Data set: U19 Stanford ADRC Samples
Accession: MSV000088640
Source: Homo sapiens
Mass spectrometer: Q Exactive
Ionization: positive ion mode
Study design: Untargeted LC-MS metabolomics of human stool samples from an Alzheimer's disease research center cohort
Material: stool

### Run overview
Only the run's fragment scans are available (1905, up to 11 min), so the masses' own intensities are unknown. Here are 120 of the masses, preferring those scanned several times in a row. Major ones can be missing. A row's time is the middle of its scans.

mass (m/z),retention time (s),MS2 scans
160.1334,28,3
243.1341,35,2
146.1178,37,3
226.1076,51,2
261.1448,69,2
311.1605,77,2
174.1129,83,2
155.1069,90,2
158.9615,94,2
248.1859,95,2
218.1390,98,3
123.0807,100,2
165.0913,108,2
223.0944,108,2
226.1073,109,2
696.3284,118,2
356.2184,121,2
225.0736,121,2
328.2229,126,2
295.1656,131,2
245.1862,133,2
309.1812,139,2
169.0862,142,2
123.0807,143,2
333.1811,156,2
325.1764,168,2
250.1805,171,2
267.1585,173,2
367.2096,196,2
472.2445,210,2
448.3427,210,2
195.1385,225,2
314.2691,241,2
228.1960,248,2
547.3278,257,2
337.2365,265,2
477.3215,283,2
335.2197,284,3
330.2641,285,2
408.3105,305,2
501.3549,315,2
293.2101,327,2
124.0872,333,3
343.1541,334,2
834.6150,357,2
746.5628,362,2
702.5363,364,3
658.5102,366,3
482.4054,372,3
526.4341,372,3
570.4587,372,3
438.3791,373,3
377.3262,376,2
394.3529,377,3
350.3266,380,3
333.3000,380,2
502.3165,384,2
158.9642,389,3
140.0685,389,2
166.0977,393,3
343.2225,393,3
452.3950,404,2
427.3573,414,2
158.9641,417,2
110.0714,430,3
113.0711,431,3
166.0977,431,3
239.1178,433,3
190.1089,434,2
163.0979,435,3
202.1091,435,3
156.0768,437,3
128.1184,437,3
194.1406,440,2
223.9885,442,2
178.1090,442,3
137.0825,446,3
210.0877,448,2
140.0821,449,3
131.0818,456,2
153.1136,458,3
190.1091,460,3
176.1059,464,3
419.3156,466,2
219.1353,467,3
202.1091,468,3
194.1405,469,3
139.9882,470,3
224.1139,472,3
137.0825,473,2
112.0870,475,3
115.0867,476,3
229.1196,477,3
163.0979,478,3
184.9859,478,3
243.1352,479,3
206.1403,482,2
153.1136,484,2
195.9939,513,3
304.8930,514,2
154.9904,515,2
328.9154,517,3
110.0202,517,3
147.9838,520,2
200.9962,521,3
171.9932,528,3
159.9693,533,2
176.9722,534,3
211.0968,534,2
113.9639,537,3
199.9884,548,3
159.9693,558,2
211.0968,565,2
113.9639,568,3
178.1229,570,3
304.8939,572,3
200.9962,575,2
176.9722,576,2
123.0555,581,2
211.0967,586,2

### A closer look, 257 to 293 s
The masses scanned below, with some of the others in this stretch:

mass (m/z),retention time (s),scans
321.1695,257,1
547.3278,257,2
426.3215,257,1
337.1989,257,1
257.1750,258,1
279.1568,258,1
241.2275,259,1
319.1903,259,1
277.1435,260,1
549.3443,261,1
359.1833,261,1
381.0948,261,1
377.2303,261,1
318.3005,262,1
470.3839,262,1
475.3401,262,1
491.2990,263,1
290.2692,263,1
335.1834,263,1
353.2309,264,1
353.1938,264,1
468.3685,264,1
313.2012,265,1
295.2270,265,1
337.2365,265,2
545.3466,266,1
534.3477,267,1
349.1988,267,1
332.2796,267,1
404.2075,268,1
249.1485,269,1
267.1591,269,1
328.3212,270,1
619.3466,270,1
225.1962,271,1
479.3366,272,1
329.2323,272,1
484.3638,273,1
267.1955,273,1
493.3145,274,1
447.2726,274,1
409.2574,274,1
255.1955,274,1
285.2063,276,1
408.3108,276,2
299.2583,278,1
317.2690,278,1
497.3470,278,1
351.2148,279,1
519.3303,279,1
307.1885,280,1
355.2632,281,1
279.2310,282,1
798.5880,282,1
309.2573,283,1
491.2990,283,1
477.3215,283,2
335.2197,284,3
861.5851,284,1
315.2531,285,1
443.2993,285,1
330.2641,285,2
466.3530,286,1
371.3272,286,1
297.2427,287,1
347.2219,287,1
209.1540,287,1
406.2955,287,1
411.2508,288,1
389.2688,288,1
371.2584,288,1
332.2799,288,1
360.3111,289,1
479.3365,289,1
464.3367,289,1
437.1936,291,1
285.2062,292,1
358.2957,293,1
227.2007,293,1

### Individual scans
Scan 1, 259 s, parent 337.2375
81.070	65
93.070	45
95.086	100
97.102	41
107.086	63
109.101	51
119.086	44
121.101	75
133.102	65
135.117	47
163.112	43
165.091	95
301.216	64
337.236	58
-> Ion formula C20H33O4+; adduct and structure open.
Annotated peaks: 81.070: C6H9+; 93.070: C7H9+; 95.086: C7H11+; 97.102: C7H13+; 107.086: C8H11+; 109.101: C8H13+; 119.086: C9H11+; 121.101: C9H13+; 133.102: C10H13+; 135.117: C10H15+; 163.112: C11H15O+; 165.091: C10H13O2+; 301.216: C20H29O2+ loss of 2 H2O; 337.236: C20H33O4+ (precursor)

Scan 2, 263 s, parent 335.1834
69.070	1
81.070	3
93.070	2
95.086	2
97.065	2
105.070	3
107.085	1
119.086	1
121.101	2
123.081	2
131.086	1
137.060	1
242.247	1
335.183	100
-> Tentatively Arteether, CCOC1OC2OC3(C)CCC4C(C)CCC(C1C)C24OO3 (C17H28O5, [M+Na]+). This scan alone may not settle the call.
Annotated peaks: 69.070: C5H9+; 81.070: C6H9+; 93.070: C7H9+; 95.086: C7H11+; 97.065: C6H9O+; 105.070: C8H9+; 107.085: C8H11+; 119.086: C9H11+; 121.101: C9H13+; 123.081: C8H11O+; 131.086: C10H11+; 137.060: C8H9O2+; 335.183: C17H28NaO5+ (precursor)
Candidates for C17H28O5 [M+Na]+, with the chance of each: 54% Arteether, CCOC1OC2OC3(C)CCC4C(C)CCC(C1C)C24OO3; 46% not listed

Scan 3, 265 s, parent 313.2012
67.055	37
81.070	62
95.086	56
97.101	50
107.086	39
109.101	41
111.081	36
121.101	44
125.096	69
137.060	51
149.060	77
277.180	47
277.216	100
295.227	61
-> Comes out with scan 2, and the two masses fit one molecule, C17H28O5, as [M+Na]+ there and [M+H]+ here. So this ion is probably C17H29O5+.
Annotated peaks: 67.055: C5H7+; 81.070: C6H9+; 95.086: C7H11+; 97.101: C7H13+; 107.086: C8H11+; 109.101: C8H13+; 111.081: C7H11O+; 121.101: C9H13+; 125.096: C8H13O+; 137.060: C8H9O2+; 149.060: C9H9O2+; 277.180: C17H25O3+ loss of 2 H2O

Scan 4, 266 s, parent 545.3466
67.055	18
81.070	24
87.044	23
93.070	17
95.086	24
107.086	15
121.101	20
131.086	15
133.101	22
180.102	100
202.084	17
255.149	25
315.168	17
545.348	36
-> Fragments with one fitting formula: 133.101 C10H13+, 131.086 C10H11+, 121.101 C9H13+, 107.086 C8H11+, 95.086 C7H11+, 93.070 C7H9+, 87.044 C4H7O2+, 81.070 C6H9+, 67.055 C5H7+.

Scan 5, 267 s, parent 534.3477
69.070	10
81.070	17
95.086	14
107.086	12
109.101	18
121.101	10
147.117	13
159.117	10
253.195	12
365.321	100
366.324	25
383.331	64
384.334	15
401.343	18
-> Best ion formula, uncertain: C27H52NO7S+. This scan alone may not settle the call.

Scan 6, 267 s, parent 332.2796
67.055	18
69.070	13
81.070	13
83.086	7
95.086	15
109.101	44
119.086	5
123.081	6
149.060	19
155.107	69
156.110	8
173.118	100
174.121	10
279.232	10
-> Likely formula C18H34O4 ([M+NH4]+, ion C18H38NO4+). Likely class: Fatty Acyls.
Annotated peaks: 67.055: C5H7+; 69.070: C5H9+; 81.070: C6H9+; 83.086: C6H11+; 95.086: C7H11+; 109.101: C8H13+; 119.086: C9H11+; 123.081: C8H11O+; 155.107: C9H15O2+; 173.118: C9H17O3+; 279.232: C18H31O2+ loss of 2 H2O + NH3

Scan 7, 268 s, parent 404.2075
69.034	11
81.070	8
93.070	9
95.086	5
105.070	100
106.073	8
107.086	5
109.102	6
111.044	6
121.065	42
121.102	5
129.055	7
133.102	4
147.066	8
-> Likely formula C22H26O6 ([M+NH4]+, ion C22H30NO6+).
Annotated peaks: 69.034: C4H5O+; 81.070: C6H9+; 93.070: C7H9+; 95.086: C7H11+; 105.070: C8H9+; 107.086: C8H11+; 109.102: C8H13+; 111.044: C6H7O2+; 121.065: C8H9O+; 121.102: C9H13+; 129.055: C6H9O3+; 133.102: C10H13+; 147.066: C6H11O4+
Candidates for C22H26O6 [M+NH4]+, with the chance of each: 47% Cc1ccc(C2OC3COC(c4ccc(C)cc4)OC3C(C(O)CO)O2)cc1; 9% Cc1ccc(C2OCC(C(O)C(O)C3COC(c4ccc(C)cc4)O3)O2)cc1; 4% Cc1ccccc1C1OC2COC(c3ccccc3C)OC2C(C(O)CO)O1; 3% Cc1ccc(C2OCC(C3OC(c4ccc(C)cc4)OC3C(O)CO)O2)cc1; 37% not listed

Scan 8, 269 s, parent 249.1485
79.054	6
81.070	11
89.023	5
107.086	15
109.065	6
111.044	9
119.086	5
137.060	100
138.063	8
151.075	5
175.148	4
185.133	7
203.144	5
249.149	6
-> Ion formula C15H21O3+; adduct and structure open.
Annotated peaks: 79.054: C6H7+; 81.070: C6H9+; 89.023: C3H5O3+; 107.086: C8H11+; 109.065: C7H9O+; 111.044: C6H7O2+; 119.086: C9H11+; 137.060: C8H9O2+; 151.075: C9H11O2+ loss of C6H10O; 175.148: C13H19+ loss of C2H2O3; 185.133: C14H17+ loss of CH2O2 + H2O; 203.144: C14H19O+ loss of CH2O2; 249.149: C15H21O3+ (precursor)

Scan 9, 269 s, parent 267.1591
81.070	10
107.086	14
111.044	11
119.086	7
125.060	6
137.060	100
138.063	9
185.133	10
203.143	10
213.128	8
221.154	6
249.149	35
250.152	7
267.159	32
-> Ion formula C15H23O4+; adduct and structure open.
Annotated peaks: 81.070: C6H9+; 107.086: C8H11+; 111.044: C6H7O2+; 119.086: C9H11+; 125.060: C7H9O2+; 137.060: C8H9O2+; 185.133: C14H17+; 203.143: C14H19O+ loss of CH2O2 + H2O; 213.128: C15H17O+ loss of 3 H2O; 221.154: C14H21O2+ loss of CH2O2; 249.149: C15H21O3+ loss of H2O; 267.159: C15H23O4+ (precursor)

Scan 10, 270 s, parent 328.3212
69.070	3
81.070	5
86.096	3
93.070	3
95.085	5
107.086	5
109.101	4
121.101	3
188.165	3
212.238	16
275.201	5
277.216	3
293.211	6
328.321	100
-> Best ion formula, uncertain: C20H42NO2+.
Annotated peaks: 69.070: C5H9+; 81.070: C6H9+; 86.096: C5H12N+; 93.070: C7H9+; 95.085: C7H11+; 107.086: C8H11+; 109.101: C8H13+; 121.101: C9H13+; 188.165: C10H22NO2+; 212.238: C14H30N+; 328.321: C20H42NO2+ (precursor)

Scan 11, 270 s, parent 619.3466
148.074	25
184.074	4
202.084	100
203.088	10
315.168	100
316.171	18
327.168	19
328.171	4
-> Likely Stercobilinogen, CCC1C(=O)NC(Cc2[nH]c(Cc3[nH]c(CC4NC(=O)C(C)C4CC)c(C)c3CCC(=O)O)c(CCC(=O)O)c2C)C1C (C33H48N4O6, [M+Na]+).
Annotated peaks: 148.074: C7H11NNaO+; 202.084: C10H13NNaO2+
Candidates for C33H48N4O6 [M+Na]+, with the chance of each: 77% Stercobilinogen, CCC1C(=O)NC(Cc2[nH]c(Cc3[nH]c(CC4NC(=O)C(C)C4CC)c(C)c3CCC(=O)O)c(CCC(=O)O)c2C)C1C; 23% not listed

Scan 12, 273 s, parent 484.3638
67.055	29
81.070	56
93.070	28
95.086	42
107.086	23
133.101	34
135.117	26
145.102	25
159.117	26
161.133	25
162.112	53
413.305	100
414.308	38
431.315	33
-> Ion formula C27H50NO6+; adduct and structure open. Likely class: Steroids and steroid derivatives.
Annotated peaks: 67.055: C5H7+; 81.070: C6H9+; 93.070: C7H9+; 95.086: C7H11+; 107.086: C8H11+; 133.101: C10H13+; 135.117: C10H15+; 145.102: C11H13+; 159.117: C12H15+; 161.133: C12H17+; 162.112: C7H16NO3+; 413.305: C27H41O3+; 431.315: C27H43O4+ loss of 2 H2O + NH3

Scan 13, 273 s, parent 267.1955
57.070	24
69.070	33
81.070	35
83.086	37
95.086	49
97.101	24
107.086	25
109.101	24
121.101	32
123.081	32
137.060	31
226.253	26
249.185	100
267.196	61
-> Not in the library, but it fragments like b-Caryophyllene oxide (C=C1CCC2OC2(C)CCC2C1CC2(C)C) offset by +46.0055 = +CH2O2. 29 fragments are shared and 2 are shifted. Formula C16H26O3, [M+H]+. Treat the relationship as a lead only.
Annotated peaks: 57.070: C4H9+; 69.070: C5H9+; 81.070: C6H9+; 83.086: C6H11+; 95.086: C7H11+; 97.101: C7H13+; 107.086: C8H11+; 109.101: C8H13+; 121.101: C9H13+; 123.081: C8H11O+; 137.060: C8H9O2+; 249.185: C16H25O2+ loss of H2O; 267.196: C16H27O3+ (precursor)

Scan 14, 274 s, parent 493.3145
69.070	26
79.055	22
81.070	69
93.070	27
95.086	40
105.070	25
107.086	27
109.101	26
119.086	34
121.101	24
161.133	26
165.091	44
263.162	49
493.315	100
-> Fragments with one fitting formula: 161.133 C12H17+, 121.101 C9H13+, 119.086 C9H11+, 109.101 C8H13+, 107.086 C8H11+, 105.070 C8H9+, 95.086 C7H11+, 93.070 C7H9+, 81.070 C6H9+, 79.055 C6H7+, 69.070 C5H9+. Formula candidates: C26H46NaO7+ 0.26.

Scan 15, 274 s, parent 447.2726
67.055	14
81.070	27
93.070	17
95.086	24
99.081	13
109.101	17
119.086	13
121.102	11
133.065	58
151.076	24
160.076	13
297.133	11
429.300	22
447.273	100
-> Fragments with one fitting formula: 151.076 C9H11O2+, 121.102 C9H13+, 119.086 C9H11+, 109.101 C8H13+, 99.081 C6H11O+, 95.086 C7H11+, 93.070 C7H9+, 81.070 C6H9+, 67.055 C5H7+. Formula candidates: C26H39O6+ 0.13. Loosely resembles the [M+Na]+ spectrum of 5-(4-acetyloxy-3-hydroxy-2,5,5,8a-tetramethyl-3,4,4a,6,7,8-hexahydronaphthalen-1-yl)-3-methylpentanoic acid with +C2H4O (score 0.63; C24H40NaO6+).

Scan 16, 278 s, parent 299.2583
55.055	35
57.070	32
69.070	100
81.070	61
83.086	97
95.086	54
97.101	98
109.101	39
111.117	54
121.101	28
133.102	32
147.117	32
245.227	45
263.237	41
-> Ion formula C18H35O3+; adduct and structure open.
Annotated peaks: 55.055: C4H7+; 57.070: C4H9+; 69.070: C5H9+; 81.070: C6H9+; 83.086: C6H11+; 95.086: C7H11+; 97.101: C7H13+; 109.101: C8H13+; 111.117: C8H15+; 121.101: C9H13+; 133.102: C10H13+; 147.117: C11H15+; 245.227: C18H29+ loss of 3 H2O; 263.237: C18H31O+ loss of 2 H2O

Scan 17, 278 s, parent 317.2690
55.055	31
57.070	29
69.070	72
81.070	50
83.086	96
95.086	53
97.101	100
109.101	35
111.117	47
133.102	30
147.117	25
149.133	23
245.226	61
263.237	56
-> Likely formula C18H36O4 ([M+H]+, ion C18H37O4+). Likely class: Fatty Acyls.
Annotated peaks: 55.055: C4H7+; 57.070: C4H9+; 69.070: C5H9+; 81.070: C6H9+; 83.086: C6H11+; 95.086: C7H11+; 97.101: C7H13+; 109.101: C8H13+; 111.117: C8H15+; 133.102: C10H13+; 147.117: C11H15+; 149.133: C11H17+; 245.226: C18H29+; 263.237: C18H31O+ loss of 3 H2O

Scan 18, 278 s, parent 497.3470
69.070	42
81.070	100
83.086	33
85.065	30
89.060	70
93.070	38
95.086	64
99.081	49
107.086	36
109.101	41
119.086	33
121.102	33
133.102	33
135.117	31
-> Formula candidates: C28H49O7+ 0.78. Top candidate: [M+H]+ of C28H48O7. Under C28H49O7+: fragment formulas: 135.117 C10H15+, 133.102 C10H13+, 121.102 C9H13+, 119.086 C9H11+, 109.101 C8H13+, 107.086 C8H11+, 99.081 C6H11O+, 95.086 C7H11+, 93.070 C7H9+, 85.065 C5H9O+, 83.086 C6H11+, 81.070 C6H9+, 69.070 C5H9+.

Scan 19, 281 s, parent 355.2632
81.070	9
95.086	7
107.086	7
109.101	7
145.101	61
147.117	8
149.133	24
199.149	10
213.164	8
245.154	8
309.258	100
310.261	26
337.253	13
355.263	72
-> Ion formula C24H35O2+; adduct and structure open. Likely class: Steroids and steroid derivatives.
Annotated peaks: 81.070: C6H9+; 95.086: C7H11+; 107.086: C8H11+; 109.101: C8H13+; 145.101: C11H13+; 147.117: C11H15+; 149.133: C11H17+; 199.149: C15H19+; 213.164: C16H21+; 245.154: C16H21O2+; 309.258: C23H33+ loss of CH2O2; 337.253: C24H33O+ loss of H2O; 355.263: C24H35O2+ (precursor)

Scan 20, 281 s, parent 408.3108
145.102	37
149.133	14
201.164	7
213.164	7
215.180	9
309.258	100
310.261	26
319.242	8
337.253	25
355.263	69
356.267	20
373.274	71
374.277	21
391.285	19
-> Tentative: 12-Ketolithocholic acid (C24H38O4, [M+NH4]+), C(=O)(O)CCC(C)C1CCC2C3CCC4CC(O)CCC4(C)C3CC(=O)C12C, or a close isomer. Compound class: Lipids and lipid-like molecules > Steroids and steroid derivatives.
Annotated peaks: 145.102: C11H13+; 149.133: C11H17+; 201.164: C15H21+; 213.164: C16H21+; 215.180: C16H23+; 309.258: C23H33+; 337.253: C24H33O+; 355.263: C24H35O2+ loss of 2 H2O + NH3; 373.274: C24H37O3+ loss of H2O + NH3; 391.285: C24H39O4+ loss of NH3

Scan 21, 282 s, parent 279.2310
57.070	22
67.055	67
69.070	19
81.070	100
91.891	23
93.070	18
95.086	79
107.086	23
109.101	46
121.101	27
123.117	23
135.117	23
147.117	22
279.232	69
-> Ion formula C18H31O2+; adduct and structure open. Likely class: Fatty Acyls.
Annotated peaks: 57.070: C4H9+; 67.055: C5H7+; 69.070: C5H9+; 81.070: C6H9+; 93.070: C7H9+; 95.086: C7H11+; 107.086: C8H11+; 109.101: C8H13+; 121.101: C9H13+; 123.117: C9H15+; 135.117: C10H15+; 147.117: C11H15+; 279.232: C18H31O2+ (precursor)

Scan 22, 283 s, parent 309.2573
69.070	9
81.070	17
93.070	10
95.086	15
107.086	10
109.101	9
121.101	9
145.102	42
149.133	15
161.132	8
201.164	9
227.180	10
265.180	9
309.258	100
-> Best ion formula, uncertain: C23H33+. May be an in-source fragment.
Annotated peaks: 69.070: C5H9+; 81.070: C6H9+; 93.070: C7H9+; 95.086: C7H11+; 107.086: C8H11+; 109.101: C8H13+; 121.101: C9H13+; 145.102: C11H13+; 149.133: C11H17+; 161.132: C12H17+; 201.164: C15H21+; 227.180: C17H23+ loss of C6H10; 309.258: C23H33+ (precursor)

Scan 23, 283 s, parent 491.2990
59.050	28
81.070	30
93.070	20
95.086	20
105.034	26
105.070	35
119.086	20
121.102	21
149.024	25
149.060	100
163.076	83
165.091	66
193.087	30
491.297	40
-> Fragments with one fitting formula: 121.102 C9H13+, 119.086 C9H11+, 105.070 C8H9+, 95.086 C7H11+, 93.070 C7H9+, 81.070 C6H9+, 59.050 C3H7O+. Formula candidates: C26H44NaO7+ 0.22; C28H43O7+ 0.12.

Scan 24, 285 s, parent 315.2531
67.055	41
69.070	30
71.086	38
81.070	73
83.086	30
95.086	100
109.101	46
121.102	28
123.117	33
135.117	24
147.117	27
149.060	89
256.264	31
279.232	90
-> Tentatively the lipid FA 18:1;O2 (C18H34O4, [M+H]+).
Annotated peaks: 67.055: C5H7+; 69.070: C5H9+; 71.086: C5H11+; 81.070: C6H9+; 83.086: C6H11+; 95.086: C7H11+; 109.101: C8H13+; 121.102: C9H13+; 123.117: C9H15+; 135.117: C10H15+; 147.117: C11H15+; 279.232: C18H31O2+ loss of 2 H2O

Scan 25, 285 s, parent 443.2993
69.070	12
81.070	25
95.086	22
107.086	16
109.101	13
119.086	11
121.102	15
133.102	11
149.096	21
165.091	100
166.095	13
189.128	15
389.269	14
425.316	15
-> Fragments with one fitting formula: 149.096 C10H13O+, 133.102 C10H13+, 121.102 C9H13+, 119.086 C9H11+, 109.101 C8H13+, 107.086 C8H11+, 95.086 C7H11+, 81.070 C6H9+, 69.070 C5H9+. Formula candidates: C24H43O7+ 0.22. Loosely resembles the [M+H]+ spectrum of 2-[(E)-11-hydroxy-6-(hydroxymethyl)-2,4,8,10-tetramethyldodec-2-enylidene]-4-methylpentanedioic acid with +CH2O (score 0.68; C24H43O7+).

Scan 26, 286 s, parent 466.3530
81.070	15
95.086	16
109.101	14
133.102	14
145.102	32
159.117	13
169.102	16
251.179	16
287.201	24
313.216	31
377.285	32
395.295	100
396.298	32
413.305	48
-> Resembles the [M+NH4]+ spectrum of trihydroxycholestanoic acid (CC(CCCC(C)C1CCC2C3C(O)CC4CC(O)CCC4(C)C3CC(O)C12C)C(=O)O, m/z 468.3684); the precursor differs by -H2. (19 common, 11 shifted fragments) Ion C27H48NO5+, neutral C27H44O5. The scaffold is a hypothesis.
Annotated peaks: 81.070: C6H9+; 95.086: C7H11+; 109.101: C8H13+; 133.102: C10H13+; 145.102: C11H13+; 159.117: C12H15+; 169.102: C13H13+; 251.179: C19H23+; 377.285: C27H37O+; 395.295: C27H39O2+; 413.305: C27H41O3+ loss of 2 H2O + NH3

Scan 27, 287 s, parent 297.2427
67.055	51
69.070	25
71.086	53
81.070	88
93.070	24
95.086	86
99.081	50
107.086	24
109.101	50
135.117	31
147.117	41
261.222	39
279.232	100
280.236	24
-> Comes out with scan 24, and the two masses fit one molecule, C18H34O4, as [M+H]+ there and [M+H-H2O]+ here. That would make the ion C18H33O3+.
Annotated peaks: 67.055: C5H7+; 69.070: C5H9+; 71.086: C5H11+; 81.070: C6H9+; 93.070: C7H9+; 95.086: C7H11+; 99.081: C6H11O+; 107.086: C8H11+; 109.101: C8H13+; 135.117: C10H15+; 147.117: C11H15+; 261.222: C18H29O+ loss of 2 H2O; 279.232: C18H31O2+ loss of H2O

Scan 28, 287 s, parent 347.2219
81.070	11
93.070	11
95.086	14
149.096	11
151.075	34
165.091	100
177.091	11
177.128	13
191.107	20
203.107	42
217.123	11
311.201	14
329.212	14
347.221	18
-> Likely formula C21H30O4 ([M+H]+, ion C21H31O4+).
Annotated peaks: 81.070: C6H9+; 93.070: C7H9+; 95.086: C7H11+; 149.096: C10H13O+; 151.075: C9H11O2+; 165.091: C10H13O2+; 177.091: C11H13O2+; 177.128: C12H17O+; 191.107: C12H15O2+; 203.107: C13H15O2+; 217.123: C14H17O2+; 311.201: C21H27O2+ loss of 2 H2O; 329.212: C21H29O3+ loss of H2O; 347.221: C21H31O4+ (precursor)
Candidates for C21H30O4 [M+H]+, with the chance of each: 13% Cc1c(C)c2c(c(C)c1O)C=CC(C)(CCCC(C)CCC(=O)O)O2 (in silico); 87% not listed

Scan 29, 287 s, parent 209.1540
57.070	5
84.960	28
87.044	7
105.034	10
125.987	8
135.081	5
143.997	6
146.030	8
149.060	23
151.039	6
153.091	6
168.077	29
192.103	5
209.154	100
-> Best ion formula, uncertain: C13H21O2+. This ion alone may not settle the call.

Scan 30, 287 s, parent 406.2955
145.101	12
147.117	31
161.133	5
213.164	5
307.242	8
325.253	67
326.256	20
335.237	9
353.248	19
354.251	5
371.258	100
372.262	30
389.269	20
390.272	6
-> Likely formula C24H36O4 ([M+NH4]+, ion C24H40NO4+). Likely class: Steroids and steroid derivatives.
Annotated peaks: 145.101: C11H13+; 147.117: C11H15+; 161.133: C12H17+; 213.164: C16H21+; 307.242: C23H31+; 325.253: C23H33O+; 335.237: C24H31O+; 353.248: C24H33O2+ loss of 2 H2O + NH3; 371.258: C24H35O3+ loss of H2O + NH3; 389.269: C24H37O4+ loss of NH3
Candidates for C24H36O4 [M+NH4]+, with the chance of each: 45% 3,12-Diketocholanic acid, CC(CCC(=O)O)C1CCC2C3CCC4CC(=O)CCC4(C)C3CC(=O)C12C; 7% 3,7-Diketocholanic acid, CC(CCC(=O)O)C1CCC2C3C(=O)CC4CC(=O)CCC4(C)C3CCC12C; 48% not listed

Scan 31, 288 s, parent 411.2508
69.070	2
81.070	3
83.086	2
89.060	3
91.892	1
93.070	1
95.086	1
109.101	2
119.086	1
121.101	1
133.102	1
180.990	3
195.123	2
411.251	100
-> Appears at about the same time as scan 30, and together they fit one molecule, C24H36O4, as [M+NH4]+ there and [M+Na]+ here. The ion is then C24H36NaO4+.
Annotated peaks: 69.070: C5H9+; 81.070: C6H9+; 83.086: C6H11+; 93.070: C7H9+; 95.086: C7H11+; 109.101: C8H13+; 119.086: C9H11+; 121.101: C9H13+; 133.102: C10H13+; 411.251: C24H36NaO4+ (precursor)

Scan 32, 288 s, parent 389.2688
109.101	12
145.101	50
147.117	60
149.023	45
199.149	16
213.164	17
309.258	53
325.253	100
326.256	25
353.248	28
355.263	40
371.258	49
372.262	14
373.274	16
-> Elutes with scan 30, and the two masses fit one molecule, C24H36O4, as [M+NH4]+ there and [M+H]+ here. That would make the ion C24H37O4+.
Annotated peaks: 109.101: C8H13+; 145.101: C11H13+; 147.117: C11H15+; 149.023: C8H5O3+; 199.149: C15H19+; 213.164: C16H21+; 309.258: C23H33+ loss of CH4O4; 325.253: C23H33O+ loss of CH2O2 + H2O; 353.248: C24H33O2+ loss of 2 H2O; 371.258: C24H35O3+ loss of H2O

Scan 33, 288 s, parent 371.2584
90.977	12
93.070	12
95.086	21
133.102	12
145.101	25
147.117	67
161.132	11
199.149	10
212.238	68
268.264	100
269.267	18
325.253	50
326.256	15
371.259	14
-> Appears at about the same time as scan 30, and together they fit one molecule, C24H36O4, as [M+NH4]+ there and [M+H-H2O]+ here. The ion is then C24H35O3+.
Annotated peaks: 93.070: C7H9+; 95.086: C7H11+; 133.102: C10H13+; 145.101: C11H13+; 147.117: C11H15+; 161.132: C12H17+; 199.149: C15H19+; 325.253: C23H33O+ loss of CH2O2; 371.259: C24H35O3+ (precursor)
Candidates for C24H36O4 [M+H-H2O]+, with the chance of each: 42% 3,12-Diketocholanic acid, CC(CCC(=O)O)C1CCC2C3CCC4CC(=O)CCC4(C)C3CC(=O)C12C; 58% not listed

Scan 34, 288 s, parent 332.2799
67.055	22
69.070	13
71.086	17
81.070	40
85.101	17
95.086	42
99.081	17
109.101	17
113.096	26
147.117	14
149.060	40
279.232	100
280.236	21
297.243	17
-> Appears at about the same time as scan 24, and the two masses fit one molecule, C18H34O4, as [M+H]+ there and [M+NH4]+ here. That would make the ion C18H38NO4+.
Annotated peaks: 67.055: C5H7+; 69.070: C5H9+; 71.086: C5H11+; 81.070: C6H9+; 85.101: C6H13+; 95.086: C7H11+; 99.081: C6H11O+; 109.101: C8H13+; 113.096: C7H13O+; 147.117: C11H15+; 279.232: C18H31O2+ loss of 2 H2O + NH3; 297.243: C18H33O3+ loss of H2O + NH3

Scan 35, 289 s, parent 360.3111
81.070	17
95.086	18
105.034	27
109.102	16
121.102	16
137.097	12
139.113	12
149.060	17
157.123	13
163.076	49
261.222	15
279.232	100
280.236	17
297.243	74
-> Likely formula C20H38O4 ([M+NH4]+, ion C20H42NO4+).
Annotated peaks: 81.070: C6H9+; 95.086: C7H11+; 105.034: C7H5O+; 109.102: C8H13+; 121.102: C9H13+; 137.097: C9H13O+; 139.113: C9H15O+; 157.123: C9H17O2+; 261.222: C18H29O+; 279.232: C18H31O2+; 297.243: C18H33O3+

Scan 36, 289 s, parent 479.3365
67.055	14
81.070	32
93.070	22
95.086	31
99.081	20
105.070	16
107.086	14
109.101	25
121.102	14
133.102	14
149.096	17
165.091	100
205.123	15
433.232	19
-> Likely formula C28H46O6 ([M+H]+, ion C28H47O6+).
Annotated peaks: 67.055: C5H7+; 81.070: C6H9+; 93.070: C7H9+; 95.086: C7H11+; 99.081: C6H11O+; 105.070: C8H9+; 107.086: C8H11+; 109.101: C8H13+; 121.102: C9H13+; 133.102: C10H13+; 149.096: C10H13O+; 165.091: C10H13O2+; 205.123: C13H17O2+

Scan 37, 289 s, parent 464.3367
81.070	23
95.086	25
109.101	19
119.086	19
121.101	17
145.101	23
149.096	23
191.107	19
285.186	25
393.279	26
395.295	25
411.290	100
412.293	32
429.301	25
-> Best ion formula, uncertain: C27H46NO5+.
Annotated peaks: 81.070: C6H9+; 95.086: C7H11+; 109.101: C8H13+; 119.086: C9H11+; 121.101: C9H13+; 145.101: C11H13+; 149.096: C10H13O+; 191.107: C12H15O2+; 393.279: C27H37O2+; 411.290: C27H39O3+ loss of 2 H2O + NH3; 429.301: C27H41O4+ loss of H2O + NH3

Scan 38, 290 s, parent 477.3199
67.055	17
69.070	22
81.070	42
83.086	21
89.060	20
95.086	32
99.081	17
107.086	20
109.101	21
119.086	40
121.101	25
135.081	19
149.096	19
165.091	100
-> Fragments with one fitting formula: 149.096 C10H13O+, 135.081 C9H11O+, 121.101 C9H13+, 119.086 C9H11+, 109.101 C8H13+, 107.086 C8H11+, 99.081 C6H11O+, 95.086 C7H11+, 89.060 C4H9O2+, 83.086 C6H11+, 81.070 C6H9+, 69.070 C5H9+, 67.055 C5H7+. Possible markers: 89.060 (polyethylene glycol unit). Formula candidates: C28H45O6+ 0.40.

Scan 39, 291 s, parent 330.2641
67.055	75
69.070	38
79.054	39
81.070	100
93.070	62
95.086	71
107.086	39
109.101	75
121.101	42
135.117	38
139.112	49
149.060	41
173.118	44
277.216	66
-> Likely formula C18H32O4 ([M+NH4]+, ion C18H36NO4+).
Annotated peaks: 67.055: C5H7+; 69.070: C5H9+; 79.054: C6H7+; 81.070: C6H9+; 93.070: C7H9+; 95.086: C7H11+; 107.086: C8H11+; 109.101: C8H13+; 121.101: C9H13+; 135.117: C10H15+; 139.112: C9H15O+; 149.060: C9H9O2+; 173.118: C9H17O3+; 277.216: C18H29O2+ loss of 2 H2O + NH3

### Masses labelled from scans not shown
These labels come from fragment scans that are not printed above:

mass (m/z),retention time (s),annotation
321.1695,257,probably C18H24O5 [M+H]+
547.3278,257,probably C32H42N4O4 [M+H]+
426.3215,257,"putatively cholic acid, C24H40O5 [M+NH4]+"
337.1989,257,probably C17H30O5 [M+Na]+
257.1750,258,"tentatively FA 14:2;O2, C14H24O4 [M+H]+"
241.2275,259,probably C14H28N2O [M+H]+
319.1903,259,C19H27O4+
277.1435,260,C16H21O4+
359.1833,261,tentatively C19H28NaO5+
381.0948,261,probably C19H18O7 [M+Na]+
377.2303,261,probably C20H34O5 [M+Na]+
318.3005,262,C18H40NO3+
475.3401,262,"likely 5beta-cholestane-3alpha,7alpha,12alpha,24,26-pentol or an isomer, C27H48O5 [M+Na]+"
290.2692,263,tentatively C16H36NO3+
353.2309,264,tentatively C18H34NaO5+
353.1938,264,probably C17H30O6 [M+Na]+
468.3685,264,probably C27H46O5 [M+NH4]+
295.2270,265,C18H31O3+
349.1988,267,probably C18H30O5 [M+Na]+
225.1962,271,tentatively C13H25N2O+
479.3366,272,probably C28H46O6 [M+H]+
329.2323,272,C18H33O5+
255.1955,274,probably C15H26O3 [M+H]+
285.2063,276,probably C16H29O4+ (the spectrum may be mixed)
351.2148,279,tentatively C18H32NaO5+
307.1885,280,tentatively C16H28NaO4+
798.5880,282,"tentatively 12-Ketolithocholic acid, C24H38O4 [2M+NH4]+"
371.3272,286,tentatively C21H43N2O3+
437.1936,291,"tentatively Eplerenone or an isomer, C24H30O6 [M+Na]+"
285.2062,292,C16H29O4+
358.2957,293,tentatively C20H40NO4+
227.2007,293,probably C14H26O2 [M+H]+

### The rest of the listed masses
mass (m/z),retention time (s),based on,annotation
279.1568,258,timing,probably [M+Na]+ of the molecule that gives 257.1750 (tentatively FA 14:2;O2)
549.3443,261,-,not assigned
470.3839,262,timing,probably [M+NH4]+ of the molecule that gives 475.3401 (C27H48O5)
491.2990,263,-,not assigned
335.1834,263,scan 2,"tentatively Arteether, C17H28O5 [M+Na]+"
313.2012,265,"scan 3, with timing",probably [M+H]+ of the molecule that gives 335.1834 (tentatively Arteether)
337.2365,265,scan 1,C20H33O4+
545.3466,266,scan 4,not assigned
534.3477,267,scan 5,tentatively C27H52NO7S+
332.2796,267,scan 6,probably C18H34O4 [M+NH4]+
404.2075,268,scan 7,probably C22H26O6 [M+NH4]+
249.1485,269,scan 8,C15H21O3+
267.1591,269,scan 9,C15H23O4+
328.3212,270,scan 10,tentatively C20H42NO2+
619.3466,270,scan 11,"likely Stercobilinogen, C33H48N4O6 [M+Na]+"
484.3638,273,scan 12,C27H50NO6+
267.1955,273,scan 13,probably C16H26O3 [M+H]+
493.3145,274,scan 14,not assigned
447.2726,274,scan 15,not assigned
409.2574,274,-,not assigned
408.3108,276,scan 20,"tentatively 12-Ketolithocholic acid or an isomer, C24H38O4 [M+NH4]+"
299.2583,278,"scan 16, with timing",probably [M+H-H2O]+ of the molecule that gives 317.2690 (C18H36O4)
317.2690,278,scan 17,probably C18H36O4 [M+H]+
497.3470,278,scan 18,not assigned
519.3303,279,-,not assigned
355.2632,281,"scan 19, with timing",probably [M+H-2H2O]+ of the molecule that gives 408.3108 (tentatively 12-Ketolithocholic acid or an isomer)
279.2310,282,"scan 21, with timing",probably [M+H-2H2O]+ of the molecule that gives 315.2531 (tentatively FA 18:1;O2)
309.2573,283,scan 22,tentatively C23H33+
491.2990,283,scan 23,not assigned
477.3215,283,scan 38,not assigned
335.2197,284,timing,probably [M+Na]+ of the molecule that gives 330.2641 (C18H32O4)
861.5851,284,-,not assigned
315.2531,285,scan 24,"tentatively FA 18:1;O2, C18H34O4 [M+H]+"
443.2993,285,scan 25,not assigned
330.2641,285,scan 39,probably C18H32O4 [M+NH4]+
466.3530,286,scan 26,probably C27H44O5 [M+NH4]+
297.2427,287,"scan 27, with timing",probably [M+H-H2O]+ of the molecule that gives 315.2531 (tentatively FA 18:1;O2)
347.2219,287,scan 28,probably C21H30O4 [M+H]+
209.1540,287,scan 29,tentatively C13H21O2+
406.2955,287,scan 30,probably C24H36O4 [M+NH4]+
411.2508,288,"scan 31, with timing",probably [M+Na]+ of the molecule that gives 406.2955 (C24H36O4)
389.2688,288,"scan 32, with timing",probably [M+H]+ of the molecule that gives 406.2955 (C24H36O4)
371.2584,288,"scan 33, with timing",probably [M+H-H2O]+ of the molecule that gives 406.2955 (C24H36O4)
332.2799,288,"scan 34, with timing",probably [M+NH4]+ of the molecule that gives 315.2531 (tentatively FA 18:1;O2)
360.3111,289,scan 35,probably C20H38O4 [M+NH4]+
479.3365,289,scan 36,probably C28H46O6 [M+H]+
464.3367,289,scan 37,tentatively C27H46NO5+

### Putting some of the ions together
- At 258 s, 2 masses probably come from one molecule, tentatively FA 14:2;O2 (C14H24O4): 257.1750 [M+H]+ and 279.1568 [M+Na]+.
- At 262 s, 2 masses probably come from one molecule, likely 5beta-cholestane-3alpha,7alpha,12alpha,24,26-pentol or an isomer (C27H48O5): 475.3401 [M+Na]+ and 470.3839 [M+NH4]+.
- At 263 s, 2 masses probably come from one molecule, tentatively Arteether (C17H28O5): 335.1834 [M+Na]+ and 313.2012 [M+H]+.
- At 276 s, 2 masses probably come from one molecule, tentatively 12-Ketolithocholic acid or an isomer (C24H38O4): 408.3108 [M+NH4]+ and 355.2632 [M+H-2H2O]+.
- At 278 s, 2 masses probably come from one molecule, C18H36O4: 317.2690 [M+H]+ and 299.2583 [M+H-H2O]+.
- At 285 s, 4 masses probably come from one molecule, tentatively FA 18:1;O2 (C18H34O4): 315.2531 [M+H]+, 332.2799 [M+NH4]+, 297.2427 [M+H-H2O]+ and 279.2310 [M+H-2H2O]+.
- At 285 s, 2 masses probably come from one molecule, C18H32O4: 330.2641 [M+NH4]+ and 335.2197 [M+Na]+.
- At 287 s, 4 masses probably come from one molecule, C24H36O4: 406.2955 [M+NH4]+, 389.2688 [M+H]+, 411.2508 [M+Na]+ and 371.2584 [M+H-H2O]+.